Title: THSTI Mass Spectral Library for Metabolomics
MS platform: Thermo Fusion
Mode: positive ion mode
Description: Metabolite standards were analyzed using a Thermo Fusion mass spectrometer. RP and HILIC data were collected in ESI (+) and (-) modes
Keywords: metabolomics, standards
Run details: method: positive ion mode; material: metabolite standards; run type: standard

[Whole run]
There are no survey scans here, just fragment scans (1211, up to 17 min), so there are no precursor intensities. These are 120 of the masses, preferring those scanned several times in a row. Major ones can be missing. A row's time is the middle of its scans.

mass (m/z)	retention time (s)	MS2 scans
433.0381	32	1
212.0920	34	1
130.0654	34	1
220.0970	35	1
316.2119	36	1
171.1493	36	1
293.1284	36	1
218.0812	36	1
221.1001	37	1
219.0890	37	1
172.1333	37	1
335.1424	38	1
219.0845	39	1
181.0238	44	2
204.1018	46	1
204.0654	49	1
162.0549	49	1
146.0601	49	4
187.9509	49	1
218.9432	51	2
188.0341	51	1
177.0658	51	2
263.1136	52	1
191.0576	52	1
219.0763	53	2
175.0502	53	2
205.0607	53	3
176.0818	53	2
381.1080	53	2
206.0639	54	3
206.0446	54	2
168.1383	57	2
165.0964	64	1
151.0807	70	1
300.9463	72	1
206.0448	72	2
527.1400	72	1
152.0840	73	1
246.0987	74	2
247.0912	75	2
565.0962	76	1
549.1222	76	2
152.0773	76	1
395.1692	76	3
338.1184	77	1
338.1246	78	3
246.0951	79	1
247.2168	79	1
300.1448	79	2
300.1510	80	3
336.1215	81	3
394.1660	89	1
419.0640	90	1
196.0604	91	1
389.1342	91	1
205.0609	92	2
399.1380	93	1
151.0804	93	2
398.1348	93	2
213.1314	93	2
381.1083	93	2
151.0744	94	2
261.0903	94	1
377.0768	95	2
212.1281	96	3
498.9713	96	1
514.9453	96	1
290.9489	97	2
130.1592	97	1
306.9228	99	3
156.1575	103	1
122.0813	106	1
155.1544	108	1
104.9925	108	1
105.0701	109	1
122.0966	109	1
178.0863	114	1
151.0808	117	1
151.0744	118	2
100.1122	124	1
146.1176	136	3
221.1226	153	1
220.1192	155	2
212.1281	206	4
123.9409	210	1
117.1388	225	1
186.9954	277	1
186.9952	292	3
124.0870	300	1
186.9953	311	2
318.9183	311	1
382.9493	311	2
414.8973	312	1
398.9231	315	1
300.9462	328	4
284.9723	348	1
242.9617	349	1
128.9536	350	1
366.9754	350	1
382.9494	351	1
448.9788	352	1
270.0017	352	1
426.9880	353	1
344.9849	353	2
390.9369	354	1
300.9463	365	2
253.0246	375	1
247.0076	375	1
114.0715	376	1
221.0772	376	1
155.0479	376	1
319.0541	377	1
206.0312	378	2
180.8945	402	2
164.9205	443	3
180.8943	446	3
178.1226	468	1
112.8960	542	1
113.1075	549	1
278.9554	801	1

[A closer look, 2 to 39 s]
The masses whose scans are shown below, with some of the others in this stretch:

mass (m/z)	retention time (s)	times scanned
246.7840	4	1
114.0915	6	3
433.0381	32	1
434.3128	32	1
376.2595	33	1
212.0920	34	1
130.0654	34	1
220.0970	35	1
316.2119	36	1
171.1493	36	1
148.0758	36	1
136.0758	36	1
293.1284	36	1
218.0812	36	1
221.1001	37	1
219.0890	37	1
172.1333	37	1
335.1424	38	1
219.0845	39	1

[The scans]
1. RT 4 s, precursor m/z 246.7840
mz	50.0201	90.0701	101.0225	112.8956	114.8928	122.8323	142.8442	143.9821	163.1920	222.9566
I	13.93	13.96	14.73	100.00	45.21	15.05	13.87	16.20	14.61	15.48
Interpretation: Reads as inorganic or metal-containing ion. Estimated probability 0.65.

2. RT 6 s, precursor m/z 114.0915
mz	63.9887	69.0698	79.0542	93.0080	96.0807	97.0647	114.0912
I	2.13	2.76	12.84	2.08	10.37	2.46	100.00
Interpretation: Ion formula C6H12NO+; adduct and structure open. Estimated probability 1.00.
Assigned peaks:
- m/z 69.0698 C5H9+ (CH3NO lost)
- m/z 79.0542 C6H7+ (H2O + NH3 lost)
- m/z 96.0807 C6H10N+ (H2O lost)
- m/z 97.0647 C6H9O+ (NH3 lost)
- m/z 114.0912 C6H12NO+ precursor

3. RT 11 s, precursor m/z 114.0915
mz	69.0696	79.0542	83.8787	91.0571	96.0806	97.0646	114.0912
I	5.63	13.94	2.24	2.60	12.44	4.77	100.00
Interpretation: Ion formula C6H12NO+; adduct and structure open. Estimated probability 1.00.
Assigned peaks:
- m/z 69.0696 C5H9+ (CH3NO lost)
- m/z 79.0542 C6H7+ (H2O + NH3 lost)
- m/z 96.0806 C6H10N+ (H2O lost)
- m/z 97.0646 C6H9O+ (NH3 lost)
- m/z 114.0912 C6H12NO+ precursor

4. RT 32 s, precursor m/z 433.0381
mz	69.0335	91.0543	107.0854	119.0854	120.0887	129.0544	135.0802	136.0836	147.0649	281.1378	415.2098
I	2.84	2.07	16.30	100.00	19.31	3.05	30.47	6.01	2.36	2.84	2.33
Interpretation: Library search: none. Candidate ion formulas, none certain: C15H17N2O9S2+, score 0.09. By mass alone: 135.0802 C9H11O+, 119.0854 C9H11+, 107.0854 C8H11+.

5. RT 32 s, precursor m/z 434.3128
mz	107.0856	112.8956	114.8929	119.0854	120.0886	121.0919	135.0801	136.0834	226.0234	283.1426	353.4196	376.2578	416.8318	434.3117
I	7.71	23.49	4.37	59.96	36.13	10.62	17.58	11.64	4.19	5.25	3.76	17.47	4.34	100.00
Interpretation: Tentative composition C23H40N5O3+. This ion alone may not settle the call. Estimated probability 0.64.
Assigned peaks:
- m/z 107.0856 C8H11+
- m/z 119.0854 C9H11+
- m/z 135.0801 C9H11O+
- m/z 376.2578 C21H34N3O3+ (C2H6N2 lost)
- m/z 434.3117 C23H40N5O3+ precursor

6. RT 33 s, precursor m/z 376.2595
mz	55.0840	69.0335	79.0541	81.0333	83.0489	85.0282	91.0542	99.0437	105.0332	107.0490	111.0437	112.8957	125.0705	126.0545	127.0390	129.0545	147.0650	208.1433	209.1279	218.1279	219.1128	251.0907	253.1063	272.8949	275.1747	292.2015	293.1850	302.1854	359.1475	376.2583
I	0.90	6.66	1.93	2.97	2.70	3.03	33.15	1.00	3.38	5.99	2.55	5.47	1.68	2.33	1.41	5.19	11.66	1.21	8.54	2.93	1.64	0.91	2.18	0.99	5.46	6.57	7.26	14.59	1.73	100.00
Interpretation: Tentatively CC(C)(C)C(=O)Nc1cc(NC(=O)C(C)(C)C)cc(NC(=O)C(C)(C)C)c1 or a related isomer (C21H33N3O3, [M+H]+). Estimated probability 0.51.
Assigned peaks:
- m/z 69.0335 C4H5O+
- m/z 79.0541 C6H7+
- m/z 81.0333 C5H5O+
- m/z 83.0489 C5H7O+
- m/z 85.0282 C4H5O2+
- m/z 91.0542 C7H7+
- m/z 105.0332 C7H5O+
- m/z 107.0490 C7H7O+
- m/z 111.0437 C6H7O2+
- m/z 125.0705 C6H9N2O+
- m/z 126.0545 C6H8NO2+
- m/z 127.0390 C6H7O3+
- m/z 129.0545 C6H9O3+
- m/z 209.1279 C11H17N2O2+ (C10H17NO lost)
- m/z 218.1279 C12H16N3O+ (C9H18O2 lost)
- m/z 219.1128 C12H15N2O2+ (C9H19NO lost)
- m/z 275.1747 C16H23N2O2+ (C5H11NO lost)
- m/z 292.2015 C16H26N3O2+ (C5H8O lost)
- m/z 293.1850 C16H25N2O3+ (C5H9N lost)
- m/z 302.1854 C17H24N3O2+ (C4H10O lost)
- m/z 376.2583 C21H34N3O3+ precursor
Ranked candidates for C21H33N3O3 [M+H]+:
- CC(C)(C)C(=O)Nc1cc(NC(=O)C(C)(C)C)cc(NC(=O)C(C)(C)C)c1: 42%
- N-[3,5-bis(2-methylbutanoylamino)phenyl]-2-methylbutanamide, CCC(C)C(=O)Nc1cc(NC(=O)C(C)CC)cc(NC(=O)C(C)CC)c1: 5%
- none of these: 53%

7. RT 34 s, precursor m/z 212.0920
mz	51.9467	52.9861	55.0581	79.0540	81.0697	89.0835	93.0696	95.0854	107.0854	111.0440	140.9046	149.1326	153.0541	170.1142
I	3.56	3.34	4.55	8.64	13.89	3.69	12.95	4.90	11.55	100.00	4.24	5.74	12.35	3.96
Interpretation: Ion C10H14NO4+, likely [M+NH4]+ of C10H10O4; structure open. Estimated probability 0.98.
Assigned peaks:
- m/z 79.0540 C6H7+ (C4H7NO4 lost)
- m/z 81.0697 C6H9+ (C4H5NO4 lost)
- m/z 93.0696 C7H9+ (C3H5NO4 lost)
- m/z 95.0854 C7H11+ (C3H3NO4 lost)
- m/z 107.0854 C8H11+ (C2H3NO4 lost)
- m/z 111.0440 C6H7O2+ (C4H7NO2 lost)
- m/z 153.0541 C8H9O3+ (C2H5NO lost)
Ranked candidates for C10H10O4 [M+NH4]+:
- (3-acetyloxyphenyl) acetate, CC(=O)Oc1cccc(OC(C)=O)c1: 20%
- 1,2-Diacetoxybenzene, CC(=O)Oc1ccccc1OC(C)=O: 12%
- (2-methyl-1,3-benzodioxol-4-yl) acetate, CC(=O)Oc1cccc2c1OC(C)O2: 3%
- none of these: 65%

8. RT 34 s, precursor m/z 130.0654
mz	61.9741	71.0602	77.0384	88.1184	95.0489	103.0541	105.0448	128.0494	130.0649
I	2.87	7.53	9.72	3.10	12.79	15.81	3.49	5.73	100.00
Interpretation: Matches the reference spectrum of Quinoline. Formula C9H7N, ion [M+H]+, structure c1ccc2ncccc2c1. The spectrum does not separate it from Isoquinoline (c1ccc2cnccc2c1).
Assigned peaks:
- m/z 77.0384 C6H5+ (C3H3N lost)
- m/z 103.0541 C8H7+ (HCN lost)
- m/z 130.0649 C9H8N+ precursor

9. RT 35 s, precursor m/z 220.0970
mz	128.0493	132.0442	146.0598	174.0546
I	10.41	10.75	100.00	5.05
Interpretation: Ion formula C12H14NO3+; adduct and structure open. Estimated probability 1.00.
Assigned peaks:
- m/z 128.0493 C9H6N+ (C3H8O3 lost)
- m/z 132.0442 C8H6NO+ (C4H8O2 lost)
- m/z 146.0598 C9H8NO+ (C3H6O2 lost)
- m/z 174.0546 C10H8NO2+ (C2H6O lost)

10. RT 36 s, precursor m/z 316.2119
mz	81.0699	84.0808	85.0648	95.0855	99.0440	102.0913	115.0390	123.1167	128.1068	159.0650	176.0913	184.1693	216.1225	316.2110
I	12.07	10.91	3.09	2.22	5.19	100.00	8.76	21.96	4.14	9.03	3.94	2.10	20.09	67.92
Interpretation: Ion C16H30NO5+, likely [M+H]+ of C16H29NO5; structure open. Estimated probability 0.88.
Assigned peaks:
- m/z 81.0699 C6H9+
- m/z 84.0808 C5H10N+
- m/z 99.0440 C5H7O2+
- m/z 102.0913 C5H12NO+
- m/z 115.0390 C5H7O3+
- m/z 123.1167 C9H15+ (C7H15NO5 lost)
- m/z 128.1068 C7H14NO+ (C9H16O4 lost)
- m/z 159.0650 C7H11O4+ (C9H19NO lost)
- m/z 216.1225 C10H18NO4+ (C6H12O lost)
- m/z 316.2110 C16H30NO5+ precursor
Ranked candidates for C16H29NO5 [M+H]+:
- COC(=O)CCC(=O)OCCN1C(C)(C)CC(O)CC1(C)C: 11%
- CC1(C)CC(OC(=O)CCCC(=O)O)CC(C)(C)N1CCO (in silico): 3%
- COC(=O)CCC(=O)OC1CC(C)(C)N(CCO)C(C)(C)C1 (in silico): 3%
- none of these: 83%

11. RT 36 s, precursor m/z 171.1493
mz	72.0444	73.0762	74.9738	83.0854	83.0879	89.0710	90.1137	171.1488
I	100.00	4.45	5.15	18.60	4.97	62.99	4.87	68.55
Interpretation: Ion C9H19N2O+, likely [M+H]+ of C9H18N2O; structure open. Estimated probability 0.89.
Assigned peaks:
- m/z 72.0444 C3H6NO+ (C6H13N lost)
- m/z 73.0762 C3H9N2+ (C6H10O lost)
- m/z 83.0854 C6H11+ (C3H8N2O lost)
- m/z 89.0710 C3H9N2O+ (C6H10 lost)
- m/z 171.1488 C9H19N2O+ precursor
Ranked candidates for C9H18N2O [M+H]+:
- 3-Cyclohexyl-1,1-dimethylurea, CN(C)C(=O)NC1CCCCC1: 28%
- none of these: 72%

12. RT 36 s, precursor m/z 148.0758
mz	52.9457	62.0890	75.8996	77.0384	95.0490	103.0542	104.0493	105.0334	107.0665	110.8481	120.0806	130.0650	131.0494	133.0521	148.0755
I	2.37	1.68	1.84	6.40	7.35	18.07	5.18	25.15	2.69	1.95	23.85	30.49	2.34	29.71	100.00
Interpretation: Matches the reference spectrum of 3-methyl-2-oxindole. Formula C9H9NO, ion [M+H]+, structure CC1C(O)=Nc2ccccc21. The isomer Cc1c(O)[nH]c2ccccc12 fits about as well.
Assigned peaks:
- m/z 103.0542 C8H7+ (CH3NO lost)
- m/z 105.0334 C7H5O+ (C2H5N lost)
- m/z 120.0806 C8H10N+ (CO lost)
- m/z 130.0650 C9H8N+ (H2O lost)
- m/z 133.0521 C8H7NO+•
- m/z 148.0755 C9H10NO+ precursor

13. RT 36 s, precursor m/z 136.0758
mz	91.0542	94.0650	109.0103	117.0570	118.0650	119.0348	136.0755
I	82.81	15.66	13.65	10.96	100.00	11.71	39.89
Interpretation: Ion formula C8H10NO+; adduct and structure open. Estimated probability 1.00.
Assigned peaks:
- m/z 91.0542 C7H7+ (CH3NO lost)
- m/z 94.0650 C6H8N+ (C2H2O lost)
- m/z 117.0570 C8H7N+•
- m/z 118.0650 C8H8N+ (H2O lost)
- m/z 136.0755 C8H10NO+ precursor

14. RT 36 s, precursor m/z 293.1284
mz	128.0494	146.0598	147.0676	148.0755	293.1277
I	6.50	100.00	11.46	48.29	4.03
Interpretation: Ion C18H17N2O2+, likely [M+H]+ of C18H16N2O2; structure open. Estimated probability 0.78.
Assigned peaks:
- m/z 128.0494 C9H6N+ (C9H11NO2 lost)
- m/z 146.0598 C9H8NO+ (C9H9NO lost)
- m/z 147.0676 C9H9NO+•
- m/z 148.0755 C9H10NO+ (C9H7NO lost)
- m/z 293.1277 C18H17N2O2+ precursor
Ranked candidates for C18H16N2O2 [M+H]+:
- CC1(C2(C)C(=O)Nc3ccccc32)C(=O)Nc2ccccc21 (in silico): 15%
- O=C1CCN(N2CCC(=O)c3ccccc32)c2ccccc21: 5%
- none of these: 80%

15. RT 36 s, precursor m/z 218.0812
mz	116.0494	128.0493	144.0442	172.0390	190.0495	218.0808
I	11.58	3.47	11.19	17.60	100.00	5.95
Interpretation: Ion formula C12H12NO3+; adduct and structure open. Estimated probability 1.00. Likely class: Quinolines and derivatives.
Assigned peaks:
- m/z 116.0494 C8H6N+ (C4H6O3 lost)
- m/z 144.0442 C9H6NO+ (C3H6O2 lost)
- m/z 172.0390 C10H6NO2+ (C2H6O lost)
- m/z 190.0495 C10H8NO3+ (C2H4 lost)
- m/z 218.0808 C12H12NO3+ precursor

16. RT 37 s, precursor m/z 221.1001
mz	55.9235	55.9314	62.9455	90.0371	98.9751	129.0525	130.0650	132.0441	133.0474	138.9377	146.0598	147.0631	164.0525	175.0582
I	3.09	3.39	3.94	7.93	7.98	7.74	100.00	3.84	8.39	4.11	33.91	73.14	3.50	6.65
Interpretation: Ion formula C12H14NO3+; adduct and structure open. What was isolated is the M+1 isotope of that ion. Estimated probability 0.98.

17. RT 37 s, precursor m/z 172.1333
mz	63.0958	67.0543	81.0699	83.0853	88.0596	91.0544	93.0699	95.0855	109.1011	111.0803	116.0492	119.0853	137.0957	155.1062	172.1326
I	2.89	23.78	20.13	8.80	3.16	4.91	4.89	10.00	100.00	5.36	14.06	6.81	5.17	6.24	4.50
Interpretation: Ion C9H18NO2+, likely [M+NH4]+ of C9H14O2; structure open. Estimated probability 0.81.
Assigned peaks:
- m/z 67.0543 C5H7+ (C4H11NO2 lost)
- m/z 81.0699 C6H9+ (C3H9NO2 lost)
- m/z 83.0853 C6H11+ (C3H7NO2 lost)
- m/z 91.0544 C7H7+
- m/z 93.0699 C7H9+
- m/z 95.0855 C7H11+ (C2H7NO2 lost)
- m/z 109.1011 C8H13+ (CH5NO2 lost)
- m/z 111.0803 C7H11O+ (C2H7NO lost)
- m/z 119.0853 C9H11+ (2 H2O + NH3 lost)
- m/z 137.0957 C9H13O+ (H2O + NH3 lost)
- m/z 155.1062 C9H15O2+ (NH3 lost)
- m/z 172.1326 C9H18NO2+ precursor

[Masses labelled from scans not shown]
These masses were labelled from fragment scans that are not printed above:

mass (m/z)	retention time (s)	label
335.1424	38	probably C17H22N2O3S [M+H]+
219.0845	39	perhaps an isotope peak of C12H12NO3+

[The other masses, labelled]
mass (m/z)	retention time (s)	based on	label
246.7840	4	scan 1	probably an inorganic or metal-containing ion
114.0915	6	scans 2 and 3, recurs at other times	C6H12NO+ (perhaps background, or a peak's tail)
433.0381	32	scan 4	unknown
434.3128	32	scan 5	tentatively C23H40N5O3+
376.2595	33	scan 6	tentatively CC(C)(C)C(=O)Nc1cc(NC(=O)C(C)(C)C)cc(NC(=O)C(C)(C)C)c1 or an isomer, C21H33N3O3 [M+H]+, usually a lab contaminant
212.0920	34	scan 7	probably C10H10O4 [M+NH4]+
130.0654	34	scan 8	putatively Quinoline or an isomer, C9H7N [M+H]+
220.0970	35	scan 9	C12H14NO3+
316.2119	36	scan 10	probably C16H29NO5 [M+H]+
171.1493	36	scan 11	probably C9H18N2O [M+H]+
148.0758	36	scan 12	putatively 3-methyl-2-oxindole or an isomer, C9H9NO [M+H]+
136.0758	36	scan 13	C8H10NO+
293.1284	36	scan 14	probably C18H16N2O2 [M+H]+
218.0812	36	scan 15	C12H12NO3+
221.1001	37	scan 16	perhaps an isotope peak of C12H14NO3+
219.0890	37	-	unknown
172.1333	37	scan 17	probably C9H14O2 [M+NH4]+